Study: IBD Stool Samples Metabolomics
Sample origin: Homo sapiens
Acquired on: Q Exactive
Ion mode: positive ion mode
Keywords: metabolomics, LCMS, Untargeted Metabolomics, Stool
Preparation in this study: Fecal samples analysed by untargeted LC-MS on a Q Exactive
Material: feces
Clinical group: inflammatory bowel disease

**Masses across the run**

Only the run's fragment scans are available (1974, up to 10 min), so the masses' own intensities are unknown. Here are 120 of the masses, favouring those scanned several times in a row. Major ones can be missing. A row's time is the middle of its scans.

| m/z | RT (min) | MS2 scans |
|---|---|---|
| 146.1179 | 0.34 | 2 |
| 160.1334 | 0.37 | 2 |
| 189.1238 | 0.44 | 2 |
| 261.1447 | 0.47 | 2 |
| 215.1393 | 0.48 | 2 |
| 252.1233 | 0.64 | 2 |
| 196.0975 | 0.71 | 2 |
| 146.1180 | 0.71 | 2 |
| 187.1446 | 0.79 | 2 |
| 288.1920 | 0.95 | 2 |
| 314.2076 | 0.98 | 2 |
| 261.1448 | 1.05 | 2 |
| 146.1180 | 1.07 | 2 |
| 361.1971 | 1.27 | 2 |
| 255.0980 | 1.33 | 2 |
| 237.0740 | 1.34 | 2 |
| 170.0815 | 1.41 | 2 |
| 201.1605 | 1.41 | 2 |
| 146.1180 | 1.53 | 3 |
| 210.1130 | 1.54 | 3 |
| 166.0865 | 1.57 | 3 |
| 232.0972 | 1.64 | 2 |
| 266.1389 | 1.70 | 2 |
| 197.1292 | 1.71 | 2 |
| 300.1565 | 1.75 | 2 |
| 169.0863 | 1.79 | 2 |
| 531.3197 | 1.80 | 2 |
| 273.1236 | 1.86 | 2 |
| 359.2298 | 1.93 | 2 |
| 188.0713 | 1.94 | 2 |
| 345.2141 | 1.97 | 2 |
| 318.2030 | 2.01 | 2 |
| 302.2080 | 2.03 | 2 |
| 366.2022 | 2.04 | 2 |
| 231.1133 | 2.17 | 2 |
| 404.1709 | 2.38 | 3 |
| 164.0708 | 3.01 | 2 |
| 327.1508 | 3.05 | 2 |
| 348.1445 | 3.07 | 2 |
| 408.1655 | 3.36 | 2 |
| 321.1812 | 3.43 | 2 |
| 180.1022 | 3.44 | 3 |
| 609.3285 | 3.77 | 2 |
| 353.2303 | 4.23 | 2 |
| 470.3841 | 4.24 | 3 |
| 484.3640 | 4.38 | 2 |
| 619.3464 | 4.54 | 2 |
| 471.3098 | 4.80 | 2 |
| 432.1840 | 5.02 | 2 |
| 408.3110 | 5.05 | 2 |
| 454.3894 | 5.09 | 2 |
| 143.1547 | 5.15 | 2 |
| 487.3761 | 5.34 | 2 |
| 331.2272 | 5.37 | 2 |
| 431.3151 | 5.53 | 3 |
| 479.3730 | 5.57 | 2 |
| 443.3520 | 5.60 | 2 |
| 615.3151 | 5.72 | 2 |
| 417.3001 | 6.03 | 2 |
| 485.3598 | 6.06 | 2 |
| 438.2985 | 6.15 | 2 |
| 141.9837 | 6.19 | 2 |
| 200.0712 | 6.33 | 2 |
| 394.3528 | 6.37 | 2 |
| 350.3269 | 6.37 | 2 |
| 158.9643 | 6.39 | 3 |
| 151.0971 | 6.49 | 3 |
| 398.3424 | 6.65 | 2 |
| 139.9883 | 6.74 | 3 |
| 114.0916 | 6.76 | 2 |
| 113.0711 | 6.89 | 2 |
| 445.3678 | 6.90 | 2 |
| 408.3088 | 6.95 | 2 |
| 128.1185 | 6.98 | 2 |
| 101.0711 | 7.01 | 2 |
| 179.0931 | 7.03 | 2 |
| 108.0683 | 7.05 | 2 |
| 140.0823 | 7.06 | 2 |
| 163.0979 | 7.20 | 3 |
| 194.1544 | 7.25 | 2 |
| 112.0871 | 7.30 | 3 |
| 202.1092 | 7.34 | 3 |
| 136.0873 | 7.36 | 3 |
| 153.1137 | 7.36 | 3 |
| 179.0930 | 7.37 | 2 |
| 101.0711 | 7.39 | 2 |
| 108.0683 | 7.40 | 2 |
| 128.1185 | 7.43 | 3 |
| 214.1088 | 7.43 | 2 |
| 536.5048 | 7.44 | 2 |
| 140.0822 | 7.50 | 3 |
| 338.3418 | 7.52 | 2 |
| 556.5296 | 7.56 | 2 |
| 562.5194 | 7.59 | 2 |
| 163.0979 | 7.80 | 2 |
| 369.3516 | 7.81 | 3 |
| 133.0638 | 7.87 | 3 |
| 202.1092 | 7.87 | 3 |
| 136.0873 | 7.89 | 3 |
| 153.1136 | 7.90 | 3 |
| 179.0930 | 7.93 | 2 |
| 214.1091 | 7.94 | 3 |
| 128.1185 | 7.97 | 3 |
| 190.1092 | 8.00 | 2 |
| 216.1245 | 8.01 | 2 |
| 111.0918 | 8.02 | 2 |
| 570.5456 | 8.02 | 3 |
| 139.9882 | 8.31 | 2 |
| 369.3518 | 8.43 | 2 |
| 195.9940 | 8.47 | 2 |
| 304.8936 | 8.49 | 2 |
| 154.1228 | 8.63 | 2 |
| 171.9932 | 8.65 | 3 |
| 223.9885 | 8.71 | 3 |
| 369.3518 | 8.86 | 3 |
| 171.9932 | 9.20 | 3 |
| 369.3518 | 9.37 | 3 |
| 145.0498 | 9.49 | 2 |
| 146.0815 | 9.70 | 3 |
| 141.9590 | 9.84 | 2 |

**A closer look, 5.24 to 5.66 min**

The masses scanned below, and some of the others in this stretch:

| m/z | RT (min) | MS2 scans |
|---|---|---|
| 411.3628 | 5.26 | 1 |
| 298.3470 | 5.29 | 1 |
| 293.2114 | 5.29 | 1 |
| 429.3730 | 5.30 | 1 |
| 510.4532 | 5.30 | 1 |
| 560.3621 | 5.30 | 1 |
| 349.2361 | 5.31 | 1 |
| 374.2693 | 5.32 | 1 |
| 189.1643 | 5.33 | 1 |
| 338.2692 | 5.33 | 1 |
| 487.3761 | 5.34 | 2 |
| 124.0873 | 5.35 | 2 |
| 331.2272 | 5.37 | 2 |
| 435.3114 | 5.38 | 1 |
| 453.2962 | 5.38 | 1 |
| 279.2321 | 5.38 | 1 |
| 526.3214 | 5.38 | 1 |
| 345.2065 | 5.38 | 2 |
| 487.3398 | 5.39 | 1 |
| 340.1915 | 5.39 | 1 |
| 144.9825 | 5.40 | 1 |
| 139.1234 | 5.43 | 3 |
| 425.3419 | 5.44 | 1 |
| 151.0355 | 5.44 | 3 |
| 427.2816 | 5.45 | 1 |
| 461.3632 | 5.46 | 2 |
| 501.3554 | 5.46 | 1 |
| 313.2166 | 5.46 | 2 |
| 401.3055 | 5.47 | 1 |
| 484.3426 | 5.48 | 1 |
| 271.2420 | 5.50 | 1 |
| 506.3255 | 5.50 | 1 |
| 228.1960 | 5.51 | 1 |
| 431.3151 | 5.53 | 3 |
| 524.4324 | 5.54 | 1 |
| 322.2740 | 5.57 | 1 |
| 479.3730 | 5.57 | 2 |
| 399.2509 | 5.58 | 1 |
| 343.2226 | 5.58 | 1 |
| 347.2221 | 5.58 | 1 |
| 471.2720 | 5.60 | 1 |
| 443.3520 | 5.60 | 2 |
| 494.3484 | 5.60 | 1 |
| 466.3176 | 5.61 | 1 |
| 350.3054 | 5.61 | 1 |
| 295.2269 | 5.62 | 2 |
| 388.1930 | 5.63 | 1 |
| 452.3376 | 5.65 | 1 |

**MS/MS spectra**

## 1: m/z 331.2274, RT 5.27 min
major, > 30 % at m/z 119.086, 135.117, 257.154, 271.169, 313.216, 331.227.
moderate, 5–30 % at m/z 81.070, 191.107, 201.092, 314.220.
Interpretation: The ion is C21H31O3+. Confidence 1.00.
Assigned peaks: 331.227: C21H31O3+ (precursor); 313.216: C21H29O2+; 271.169: C18H23O2+; 257.154: C17H21O2+; 201.092: C13H13O2+; 191.107: C12H15O2+; 135.117: C10H15+; 119.086: C9H11+; 81.070: C6H9+

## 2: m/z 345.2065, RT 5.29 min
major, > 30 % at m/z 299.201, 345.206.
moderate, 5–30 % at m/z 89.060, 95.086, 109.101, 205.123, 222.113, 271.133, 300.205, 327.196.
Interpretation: Ion C21H29O4+, likely [M+H]+ of C21H28O4; structure open. Confidence 0.91.
Ranked candidates for C21H28O4 [M+H]+: 0.15 Triptobenzene H, COc1c(C(C)C)cc(O)c2c1CCC1C(C)=C(C(=O)O)CCC21C; 0.05 CCCCCc1cc(O)c2c(c1)OC(C)(C)C1CC=C(C(=O)O)CC21; 0.04 CCCCc1cc2c(c(O)c1C(=O)O)C1C=C(C)CCC1C(C)(C)O2; 0.04 C=C(C)C1CCC(C)(C)C2Oc3c(C(=O)O)c(CCC)cc(O)c3C12; 0.72 something else
Assigned peaks: 345.206: C21H29O4+ (precursor); 327.196: C21H27O3+; 299.201: C20H27O2+; 271.133: C17H19O3+; 205.123: C13H17O2+; 109.101: C8H13+; 95.086: C7H11+

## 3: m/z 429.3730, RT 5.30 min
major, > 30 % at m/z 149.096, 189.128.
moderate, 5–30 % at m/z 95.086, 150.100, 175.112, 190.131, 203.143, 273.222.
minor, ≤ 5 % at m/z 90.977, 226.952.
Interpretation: The ion is C29H49O2+. Confidence 1.00.
Assigned peaks: 273.222: C19H29O+; 203.143: C14H19O+; 189.128: C13H17O+; 175.112: C12H15O+; 149.096: C10H13O+; 95.086: C7H11+

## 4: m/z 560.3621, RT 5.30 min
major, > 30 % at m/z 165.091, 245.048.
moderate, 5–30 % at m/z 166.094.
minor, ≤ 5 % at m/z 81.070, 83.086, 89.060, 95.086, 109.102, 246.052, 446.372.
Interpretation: Ion C29H54NO7S+, likely [M+NH4]+ of C29H50O7S; structure open. Confidence 0.95.
Assigned peaks: 245.048: C10H13O5S+; 165.091: C10H13O2+; 109.102: C8H13+; 95.086: C7H11+; 83.086: C6H11+

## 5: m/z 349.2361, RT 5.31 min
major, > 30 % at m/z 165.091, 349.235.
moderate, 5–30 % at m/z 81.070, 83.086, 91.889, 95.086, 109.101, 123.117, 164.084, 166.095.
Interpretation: Tentative composition C19H34NaO4+. Another ion of the same compound would help confirm this. Confidence 0.59.
Assigned peaks: 349.235: C19H34NaO4+ (precursor); 165.091: C10H13O2+; 123.117: C9H15+; 109.101: C8H13+; 95.086: C7H11+; 83.086: C6H11+; 81.070: C6H9+

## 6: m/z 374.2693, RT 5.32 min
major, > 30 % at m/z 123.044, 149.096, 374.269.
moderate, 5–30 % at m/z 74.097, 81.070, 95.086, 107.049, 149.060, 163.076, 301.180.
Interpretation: The ion is C23H36NO3+. Confidence 1.00.
Assigned peaks: 374.269: C23H36NO3+ (precursor); 301.180: C19H25O3+; 163.076: C10H11O2+; 149.096: C10H13O+; 149.060: C9H9O2+; 123.044: C7H7O2+; 107.049: C7H7O+; 95.086: C7H11+; 81.070: C6H9+; 74.097: C4H12N+

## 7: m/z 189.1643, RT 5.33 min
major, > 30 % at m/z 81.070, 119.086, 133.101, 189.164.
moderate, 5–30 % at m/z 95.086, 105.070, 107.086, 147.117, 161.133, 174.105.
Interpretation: The ion is C14H21+. Confidence 1.00.
Assigned peaks: 189.164: C14H21+ (precursor); 161.133: C12H17+; 147.117: C11H15+; 133.101: C10H13+; 119.086: C9H11+; 107.086: C8H11+; 105.070: C8H9+; 95.086: C7H11+; 81.070: C6H9+

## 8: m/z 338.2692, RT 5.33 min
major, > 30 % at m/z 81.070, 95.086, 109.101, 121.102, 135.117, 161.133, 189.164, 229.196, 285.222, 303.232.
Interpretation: Ion C20H36NO3+, likely [M+NH4]+ of C20H32O3; structure open. Confidence 0.90.
Assigned peaks: 303.232: C20H31O2+; 285.222: C20H29O+; 229.196: C17H25+; 189.164: C14H21+; 161.133: C12H17+; 135.117: C10H15+; 121.102: C9H13+; 109.101: C8H13+; 95.086: C7H11+; 81.070: C6H9+

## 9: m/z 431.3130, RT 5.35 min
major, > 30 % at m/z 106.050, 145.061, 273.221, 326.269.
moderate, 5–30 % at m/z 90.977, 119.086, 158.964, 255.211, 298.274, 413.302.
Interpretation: Ion C22H43N2O6+, likely [M+H]+ of C22H42N2O6; structure open. Confidence 0.94.
Assigned peaks: 413.302: C22H41N2O5+; 326.269: C19H36NO3+; 298.274: C18H36NO2+; 273.221: C19H29O+; 255.211: C19H27+; 145.061: C5H9N2O3+; 119.086: C9H11+; 106.050: C3H8NO3+

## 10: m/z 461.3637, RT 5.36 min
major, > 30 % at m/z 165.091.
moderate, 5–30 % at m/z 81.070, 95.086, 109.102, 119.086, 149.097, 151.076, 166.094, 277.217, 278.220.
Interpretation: [M+H]+ of C29H48O4; a weak lead is 13'-carboxy-alpha-tocopherol, Cc1c(C)c2c(c(C)c1O)CCC(C)(CCCC(C)CCCC(C)CCCC(C)C(=O)O)O2 or something close to it. Confidence 0.50.
Ranked candidates for C29H48O4 [M+H]+: 0.37 13'-carboxy-alpha-tocopherol, Cc1c(C)c2c(c(C)c1O)CCC(C)(CCCC(C)CCCC(C)CCCC(C)C(=O)O)O2; 0.03 CCCC(Oc1c(C)c(C)c2c(c1C)CCC(C)(CCCC(C)CCCC(C)C)O2)C(=O)O; 0.60 something else
Assigned peaks: 277.217: C18H29O2+; 165.091: C10H13O2+; 151.076: C9H11O2+; 149.097: C10H13O+; 119.086: C9H11+; 109.102: C8H13+; 95.086: C7H11+; 81.070: C6H9+

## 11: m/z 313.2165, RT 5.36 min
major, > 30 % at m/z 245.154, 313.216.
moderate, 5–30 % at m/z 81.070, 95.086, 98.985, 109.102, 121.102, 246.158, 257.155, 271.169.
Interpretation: The ion is C21H29O2+. Confidence 1.00.
Ranked candidates: 0.34 11-Hydroxy-THC, CCCCCc1cc(O)c2c(c1)OC(C)(C)C1CCC(CO)=CC21 as [M+H-H2O]+; 0.11 8-Hydroxy-delta-9-THC, CCCCCc1cc(O)c2c(c1)OC(C)(C)C1CC(O)C(C)=CC21 as [M+H-H2O]+; 0.10 7-Hydroxycannabidiol, C=C(C)C1CCC(CO)=CC1c1c(O)cc(CCCCC)cc1O as [M+H-H2O]+; 0.06 C=C(C)C1CCC(C)=C2Oc3cc(CCCCC)cc(O)c3C21 as [M+H]+; 0.04 C=C1CCC2C(c3c(O)cc(CCCCC)cc3OC2(C)C)C1O as [M+H-H2O]+; 0.35 something else
Assigned peaks: 313.216: C21H29O2+ (precursor); 271.169: C18H23O2+; 257.155: C17H21O2+; 245.154: C16H21O2+; 121.102: C9H13+; 109.102: C8H13+; 95.086: C7H11+; 81.070: C6H9+

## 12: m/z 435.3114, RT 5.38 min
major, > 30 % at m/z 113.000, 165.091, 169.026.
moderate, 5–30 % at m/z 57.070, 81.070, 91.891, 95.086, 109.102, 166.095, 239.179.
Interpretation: Tentative composition C26H43O5+. Some main peaks are unassigned, so the spectrum may be mixed.

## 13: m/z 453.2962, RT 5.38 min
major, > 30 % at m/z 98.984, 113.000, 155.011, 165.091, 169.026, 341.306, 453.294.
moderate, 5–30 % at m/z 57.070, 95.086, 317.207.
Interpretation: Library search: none. Formula: undetermined. Fragments with one fitting formula: 95.086 C7H11+, 57.070 C4H9+.

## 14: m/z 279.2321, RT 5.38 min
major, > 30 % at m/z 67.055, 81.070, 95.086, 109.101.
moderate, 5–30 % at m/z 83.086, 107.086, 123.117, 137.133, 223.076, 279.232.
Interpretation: The ion is C18H31O2+. Confidence 1.00.
Assigned peaks: 279.232: C18H31O2+ (precursor); 137.133: C10H17+; 123.117: C9H15+; 109.101: C8H13+; 107.086: C8H11+; 95.086: C7H11+; 83.086: C6H11+; 81.070: C6H9+; 67.055: C5H7+

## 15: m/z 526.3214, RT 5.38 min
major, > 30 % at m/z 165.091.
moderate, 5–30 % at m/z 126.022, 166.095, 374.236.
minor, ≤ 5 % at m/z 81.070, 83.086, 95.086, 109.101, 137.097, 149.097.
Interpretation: Ion C28H48NO6S+, likely [M+H]+ of C28H47NO6S; structure open. Confidence 0.88. Class: Prenol lipids.
Ranked candidates for C28H47NO6S [M+H]+: 0.17 Cc1c(C)c2c(c(C)c1O)CCC(C)(CCCC(C)CCCC(C)CCC(=O)NCCS(=O)(=O)O)O2 (in silico); 0.83 something else
Assigned peaks: 374.236: C19H36NO4S+; 165.091: C10H13O2+; 126.022: C2H8NO3S+

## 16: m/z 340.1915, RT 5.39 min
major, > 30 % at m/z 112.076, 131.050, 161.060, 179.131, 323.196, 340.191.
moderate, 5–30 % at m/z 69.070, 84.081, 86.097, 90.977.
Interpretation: The ion is C21H26NO3+. Confidence 0.99.
Assigned peaks: 340.191: C21H26NO3+ (precursor); 179.131: C11H17NO+•; 161.060: C10H9O2+; 131.050: C9H7O+; 112.076: C6H10NO+; 86.097: C5H12N+; 84.081: C5H10N+; 69.070: C5H9+

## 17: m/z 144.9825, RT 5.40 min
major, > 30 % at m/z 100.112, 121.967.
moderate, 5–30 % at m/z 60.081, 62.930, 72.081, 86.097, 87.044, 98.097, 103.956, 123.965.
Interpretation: Likely inorganic or metal-containing ion. This scan alone may not settle the call. Confidence 0.78.

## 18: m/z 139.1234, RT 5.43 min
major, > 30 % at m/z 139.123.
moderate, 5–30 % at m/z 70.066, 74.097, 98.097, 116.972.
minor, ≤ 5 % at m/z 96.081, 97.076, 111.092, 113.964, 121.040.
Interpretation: Tentative composition C8H15N2+. This spectrum alone may not be enough to confirm it. Confidence 0.73.
Assigned peaks: 139.123: C8H15N2+ (precursor); 111.092: C6H11N2+; 98.097: C6H12N+; 97.076: C5H9N2+; 96.081: C6H10N+; 74.097: C4H12N+; 70.066: C4H8N+

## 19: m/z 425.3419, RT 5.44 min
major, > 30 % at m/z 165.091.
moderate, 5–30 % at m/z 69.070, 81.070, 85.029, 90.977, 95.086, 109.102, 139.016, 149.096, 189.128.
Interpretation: Comes out with scan 10, and together they fit one molecule, C29H48O4, as [M+H]+ there and [M+H-2H2O]+ here. Without that clue: [M+H]+ of C29H44O2; a weak lead is alpha-Tocotrienol, CC(C)=CCCC(C)=CCCC(C)=CCCC1(C)CCc2c(C)c(O)c(C)c(C)c2O1 or something close to it. Confidence 0.52.
Ranked candidates for C29H44O2 [M+H]+: 0.42 alpha-Tocotrienol, CC(C)=CCCC(C)=CCCC(C)=CCCC1(C)CCc2c(C)c(O)c(C)c(C)c2O1; 0.06 C=C(CCC=C(C)CCC=C(C)CCC=C(C)C)CCc1c(C)c(O)c(C)c(C)c1O; 0.04 C=CC(=C(C)CCC=C(C)CCCC(C)C)C1(C)CCc2c(C)c(O)c(C)c(C)c2O1; 0.48 something else
Assigned peaks: 189.128: C13H17O+; 165.091: C10H13O2+; 149.096: C10H13O+; 109.102: C8H13+; 95.086: C7H11+; 85.029: C4H5O2+; 81.070: C6H9+; 69.070: C5H9+

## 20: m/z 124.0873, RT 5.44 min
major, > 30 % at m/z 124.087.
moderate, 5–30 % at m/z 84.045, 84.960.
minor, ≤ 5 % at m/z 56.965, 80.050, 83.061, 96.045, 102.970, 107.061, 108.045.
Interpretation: Tentative composition C6H10N3+. This spectrum alone may not be enough to confirm it.

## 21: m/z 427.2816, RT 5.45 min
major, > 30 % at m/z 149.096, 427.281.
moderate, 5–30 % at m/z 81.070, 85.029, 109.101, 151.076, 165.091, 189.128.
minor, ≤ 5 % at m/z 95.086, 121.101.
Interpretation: [M+Na]+ of C25H40O4; probably methyl (3alpha)-3-hydroxy-12-oxocholan-24-oate, COC(=O)CCC(C)C1CCC2C3CCC4CC(O)CCC4(C)C3CC(=O)C12C or a near isomer. Another ion of the same compound would help confirm this. Confidence 0.72.
Assigned peaks: 427.281: C25H40NaO4+ (precursor); 189.128: C13H17O+; 165.091: C10H13O2+; 151.076: C9H11O2+; 149.096: C10H13O+; 121.101: C9H13+; 109.101: C8H13+; 95.086: C7H11+; 85.029: C4H5O2+; 81.070: C6H9+

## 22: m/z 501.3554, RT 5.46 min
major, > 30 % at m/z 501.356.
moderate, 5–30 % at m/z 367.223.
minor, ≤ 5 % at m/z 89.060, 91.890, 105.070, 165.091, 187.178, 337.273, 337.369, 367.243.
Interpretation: The ion is C29H50NaO5+. Another ion of the same compound would help confirm this.

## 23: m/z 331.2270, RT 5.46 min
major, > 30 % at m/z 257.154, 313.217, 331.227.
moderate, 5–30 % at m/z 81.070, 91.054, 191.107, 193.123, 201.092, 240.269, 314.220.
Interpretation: [M+H]+ of C21H30O3; a weak lead is 11-Hydroxy-THC, CCCCCc1cc(O)c2c(c1)OC(C)(C)C1CCC(CO)=CC21 or something close to it. Confidence 0.67.
Ranked candidates for C21H30O3 [M+H]+: 0.36 11-Hydroxy-THC, CCCCCc1cc(O)c2c(c1)OC(C)(C)C1CCC(CO)=CC21; 0.18 7-Hydroxycannabidiol, C=C(C)C1CCC(CO)=CC1c1c(O)cc(CCCCC)cc1O; 0.11 8-Hydroxy-delta-9-THC, CCCCCc1cc(O)c2c(c1)OC(C)(C)C1CC(O)C(C)=CC21; 0.09 6beta-hydroxycannabidiol, C=C(C)C1CC(O)C(C)=CC1c1c(O)cc(CCCCC)cc1O; 0.04 CCCCCc1cc(O)c2c(c1)OC(C)(C)C1CC=C(C)C(O)C21; 0.22 something else
Assigned peaks: 331.227: C21H31O3+ (precursor); 313.217: C21H29O2+; 257.154: C17H21O2+; 201.092: C13H13O2+; 193.123: C12H17O2+; 191.107: C12H15O2+; 91.054: C7H7+; 81.070: C6H9+

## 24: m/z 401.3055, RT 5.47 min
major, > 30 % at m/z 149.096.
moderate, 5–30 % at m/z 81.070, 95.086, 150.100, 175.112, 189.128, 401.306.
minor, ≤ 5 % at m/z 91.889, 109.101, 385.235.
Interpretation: Ion C26H41O3+, likely [M+H]+ of C26H40O3; structure open. Confidence 0.83.
Ranked candidates for C26H40O3 [M+H]+: 0.10 CC(=CCCC1(C)CCc2c(C)cc(C)c(C)c2O1)CCCC(C)CCC(=O)O (in silico); 0.90 something else
Assigned peaks: 401.306: C26H41O3+ (precursor); 189.128: C13H17O+; 175.112: C12H15O+; 149.096: C10H13O+; 109.101: C8H13+; 95.086: C7H11+; 81.070: C6H9+

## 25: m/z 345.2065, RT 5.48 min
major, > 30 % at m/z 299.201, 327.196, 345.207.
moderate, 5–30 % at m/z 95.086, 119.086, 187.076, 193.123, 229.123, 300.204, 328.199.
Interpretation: C21H28O4, [M+H]+: 11-Nor-9-carboxy-.DELTA.9-THC or an isomer (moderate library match). CCCCCc1cc(O)c2c(c1)OC(C)(C)C1CCC(C(=O)O)=CC21.
Assigned peaks: 345.207: C21H29O4+ (precursor); 327.196: C21H27O3+; 299.201: C20H27O2+; 229.123: C15H17O2+; 193.123: C12H17O2+; 187.076: C12H11O2+; 119.086: C9H11+; 95.086: C7H11+

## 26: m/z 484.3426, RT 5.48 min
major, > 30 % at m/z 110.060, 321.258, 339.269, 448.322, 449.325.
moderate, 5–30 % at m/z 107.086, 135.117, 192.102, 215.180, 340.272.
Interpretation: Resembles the [M+H]+ spectrum of Phe-DCA (CC(CCC(=O)NC(Cc1ccccc1)C(=O)O)C1CCC2C3CCC4CC(O)CCC4(C)C3CC(O)C12C, m/z 540.3684); the precursor differs by -C3H4O. Ion C30H46NO4+, neutral C30H45NO4. Treat the relationship as a lead only.
Assigned peaks: 448.322: C30H42NO2+; 339.269: C24H35O+; 321.258: C24H33+; 215.180: C16H23+; 192.102: C11H14NO2+; 135.117: C10H15+; 110.060: C6H8NO+; 107.086: C8H11+

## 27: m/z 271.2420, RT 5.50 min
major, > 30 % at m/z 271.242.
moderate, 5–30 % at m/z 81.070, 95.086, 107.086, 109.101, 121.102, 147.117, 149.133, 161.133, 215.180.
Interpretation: The ion is C20H31+. Confidence 1.00.
Assigned peaks: 271.242: C20H31+ (precursor); 215.180: C16H23+; 161.133: C12H17+; 149.133: C11H17+; 147.117: C11H15+; 121.102: C9H13+; 109.101: C8H13+; 107.086: C8H11+; 95.086: C7H11+; 81.070: C6H9+

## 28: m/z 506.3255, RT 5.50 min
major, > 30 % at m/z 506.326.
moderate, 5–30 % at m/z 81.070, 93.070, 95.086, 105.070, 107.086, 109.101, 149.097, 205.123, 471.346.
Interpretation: Appears at about the same time as scan 26, and the two masses fit one molecule, C30H45NO4, as [M+H]+ there and [M+Na]+ here. The ion is then C30H45NNaO4+.
Assigned peaks: 506.326: C30H45NNaO4+ (precursor); 205.123: C13H17O2+; 149.097: C10H13O+; 109.101: C8H13+; 107.086: C8H11+; 105.070: C8H9+; 95.086: C7H11+; 93.070: C7H9+; 81.070: C6H9+

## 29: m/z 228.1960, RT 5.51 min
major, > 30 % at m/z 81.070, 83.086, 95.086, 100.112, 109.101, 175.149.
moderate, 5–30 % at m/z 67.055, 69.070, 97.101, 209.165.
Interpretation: The ion is C13H26NO2+. Confidence 1.00.
Assigned peaks: 175.149: C13H19+; 109.101: C8H13+; 100.112: C6H14N+; 97.101: C7H13+; 95.086: C7H11+; 83.086: C6H11+; 81.070: C6H9+; 69.070: C5H9+; 67.055: C5H7+

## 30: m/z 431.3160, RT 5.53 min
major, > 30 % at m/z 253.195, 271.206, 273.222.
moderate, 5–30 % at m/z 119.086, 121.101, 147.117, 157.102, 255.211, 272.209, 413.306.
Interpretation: The ion is C27H43O4+. Confidence 1.00.
Assigned peaks: 413.306: C27H41O3+; 273.222: C19H29O+; 271.206: C19H27O+; 255.211: C19H27+; 253.195: C19H25+; 157.102: C12H13+; 147.117: C11H15+; 121.101: C9H13+; 119.086: C9H11+

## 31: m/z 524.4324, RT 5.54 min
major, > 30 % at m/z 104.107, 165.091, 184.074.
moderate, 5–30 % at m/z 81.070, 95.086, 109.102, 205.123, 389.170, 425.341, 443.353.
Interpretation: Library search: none. Formula: undetermined. Fragments with one fitting formula: 109.102 C8H13+, 104.107 C5H14NO+, 95.086 C7H11+, 81.070 C6H9+. Possible markers: 104.107 (choline).

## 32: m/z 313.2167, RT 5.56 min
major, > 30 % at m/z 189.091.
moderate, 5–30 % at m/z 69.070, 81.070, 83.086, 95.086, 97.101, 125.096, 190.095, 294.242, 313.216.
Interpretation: The ion is C21H29O2+. Confidence 0.98.
Assigned peaks: 313.216: C21H29O2+ (precursor); 189.091: C12H13O2+; 125.096: C8H13O+; 97.101: C7H13+; 95.086: C7H11+; 83.086: C6H11+; 81.070: C6H9+; 69.070: C5H9+

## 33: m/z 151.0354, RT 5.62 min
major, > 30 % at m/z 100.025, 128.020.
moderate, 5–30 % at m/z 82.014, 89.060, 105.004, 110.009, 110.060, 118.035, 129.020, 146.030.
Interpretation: Probably not a sample metabolite as such: magnesium adduct ion, MgC5H7N2O2+. Confidence 0.79.

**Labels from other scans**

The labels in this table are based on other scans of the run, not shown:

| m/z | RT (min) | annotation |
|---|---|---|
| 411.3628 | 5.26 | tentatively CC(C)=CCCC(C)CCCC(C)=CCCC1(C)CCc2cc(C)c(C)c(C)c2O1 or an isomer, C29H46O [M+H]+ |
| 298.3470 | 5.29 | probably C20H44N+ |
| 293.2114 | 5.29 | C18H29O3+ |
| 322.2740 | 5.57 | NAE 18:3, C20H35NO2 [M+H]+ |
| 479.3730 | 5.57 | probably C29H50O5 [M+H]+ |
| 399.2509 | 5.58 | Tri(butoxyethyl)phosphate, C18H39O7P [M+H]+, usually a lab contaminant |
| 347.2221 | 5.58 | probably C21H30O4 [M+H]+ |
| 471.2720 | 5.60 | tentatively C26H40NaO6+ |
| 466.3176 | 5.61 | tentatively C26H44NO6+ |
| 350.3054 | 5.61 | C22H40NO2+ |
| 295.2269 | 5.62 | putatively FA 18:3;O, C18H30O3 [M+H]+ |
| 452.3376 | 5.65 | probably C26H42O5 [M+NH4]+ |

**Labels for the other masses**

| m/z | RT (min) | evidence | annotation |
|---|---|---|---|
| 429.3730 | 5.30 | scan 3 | C29H49O2+ |
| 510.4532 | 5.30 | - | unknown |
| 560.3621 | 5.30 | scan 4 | probably C29H50O7S [M+NH4]+ |
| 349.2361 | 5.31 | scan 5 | tentatively C19H34NaO4+ |
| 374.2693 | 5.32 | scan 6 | C23H36NO3+ |
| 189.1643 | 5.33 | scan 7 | C14H21+ |
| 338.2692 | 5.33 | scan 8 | probably C20H32O3 [M+NH4]+ |
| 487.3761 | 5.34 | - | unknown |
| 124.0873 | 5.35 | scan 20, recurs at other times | tentatively C6H10N3+ (perhaps background, or a peak's tail) |
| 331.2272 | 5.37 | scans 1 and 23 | tentatively 11-Hydroxy-THC or an isomer, C21H30O3 [M+H]+ |
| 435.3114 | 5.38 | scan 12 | tentatively C26H43O5+ (the spectrum may be mixed) |
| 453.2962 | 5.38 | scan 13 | unknown |
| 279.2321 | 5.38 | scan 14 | C18H31O2+ |
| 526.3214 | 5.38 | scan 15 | probably C28H47NO6S [M+H]+ |
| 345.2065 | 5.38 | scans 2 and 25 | tentatively 11-Nor-9-carboxy-.DELTA.9-THC or an isomer, C21H28O4 [M+H]+ |
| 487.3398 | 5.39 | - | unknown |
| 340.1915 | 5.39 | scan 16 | C21H26NO3+ |
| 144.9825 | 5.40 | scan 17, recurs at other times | probably an inorganic or metal-containing ion (perhaps background, or a peak's tail) |
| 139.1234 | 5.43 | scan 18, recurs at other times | tentatively C8H15N2+ (perhaps background, or a peak's tail) |
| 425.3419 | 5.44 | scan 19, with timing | tentatively alpha-Tocotrienol or an isomer, C29H44O2 [M+H]+, though it may just be [M+H-2H2O]+ of the molecule that gives 461.3632 (tentatively 13'-carboxy-alpha-tocopherol or an isomer) |
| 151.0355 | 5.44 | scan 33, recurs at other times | probably a magnesium adduct ion (perhaps background, or a peak's tail) |
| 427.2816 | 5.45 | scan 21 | likely methyl (3alpha)-3-hydroxy-12-oxocholan-24-oate or an isomer, C25H40O4 [M+Na]+ |
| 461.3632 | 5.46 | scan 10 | tentatively 13'-carboxy-alpha-tocopherol or an isomer, C29H48O4 [M+H]+ |
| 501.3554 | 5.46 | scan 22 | probably C29H50NaO5+ |
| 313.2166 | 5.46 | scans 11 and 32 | C21H29O2+ |
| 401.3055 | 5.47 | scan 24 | probably C26H40O3 [M+H]+ |
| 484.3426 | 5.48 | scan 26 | probably C30H45NO4 [M+H]+ |
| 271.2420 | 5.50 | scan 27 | C20H31+ |
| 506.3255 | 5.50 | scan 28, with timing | probably [M+Na]+ of the molecule that gives 484.3426 (C30H45NO4) |
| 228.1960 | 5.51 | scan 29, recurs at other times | C13H26NO2+ (perhaps background, or a peak's tail) |
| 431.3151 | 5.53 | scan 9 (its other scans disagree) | probably C22H42N2O6 [M+H]+ |
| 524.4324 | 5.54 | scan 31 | unknown |
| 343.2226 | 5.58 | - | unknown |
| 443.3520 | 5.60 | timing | probably [M+H-2H2O]+ of the molecule that gives 479.3730 (C29H50O5) |
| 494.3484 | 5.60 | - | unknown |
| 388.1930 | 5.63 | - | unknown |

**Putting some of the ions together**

- At 5.48 min, 2 masses probably come from one molecule, C30H45NO4: 484.3426 [M+H]+ and 506.3255 [M+Na]+.
- At 5.57 min, 2 masses probably come from one molecule, C29H50O5: 479.3730 [M+H]+ and 443.3520 [M+H-2H2O]+.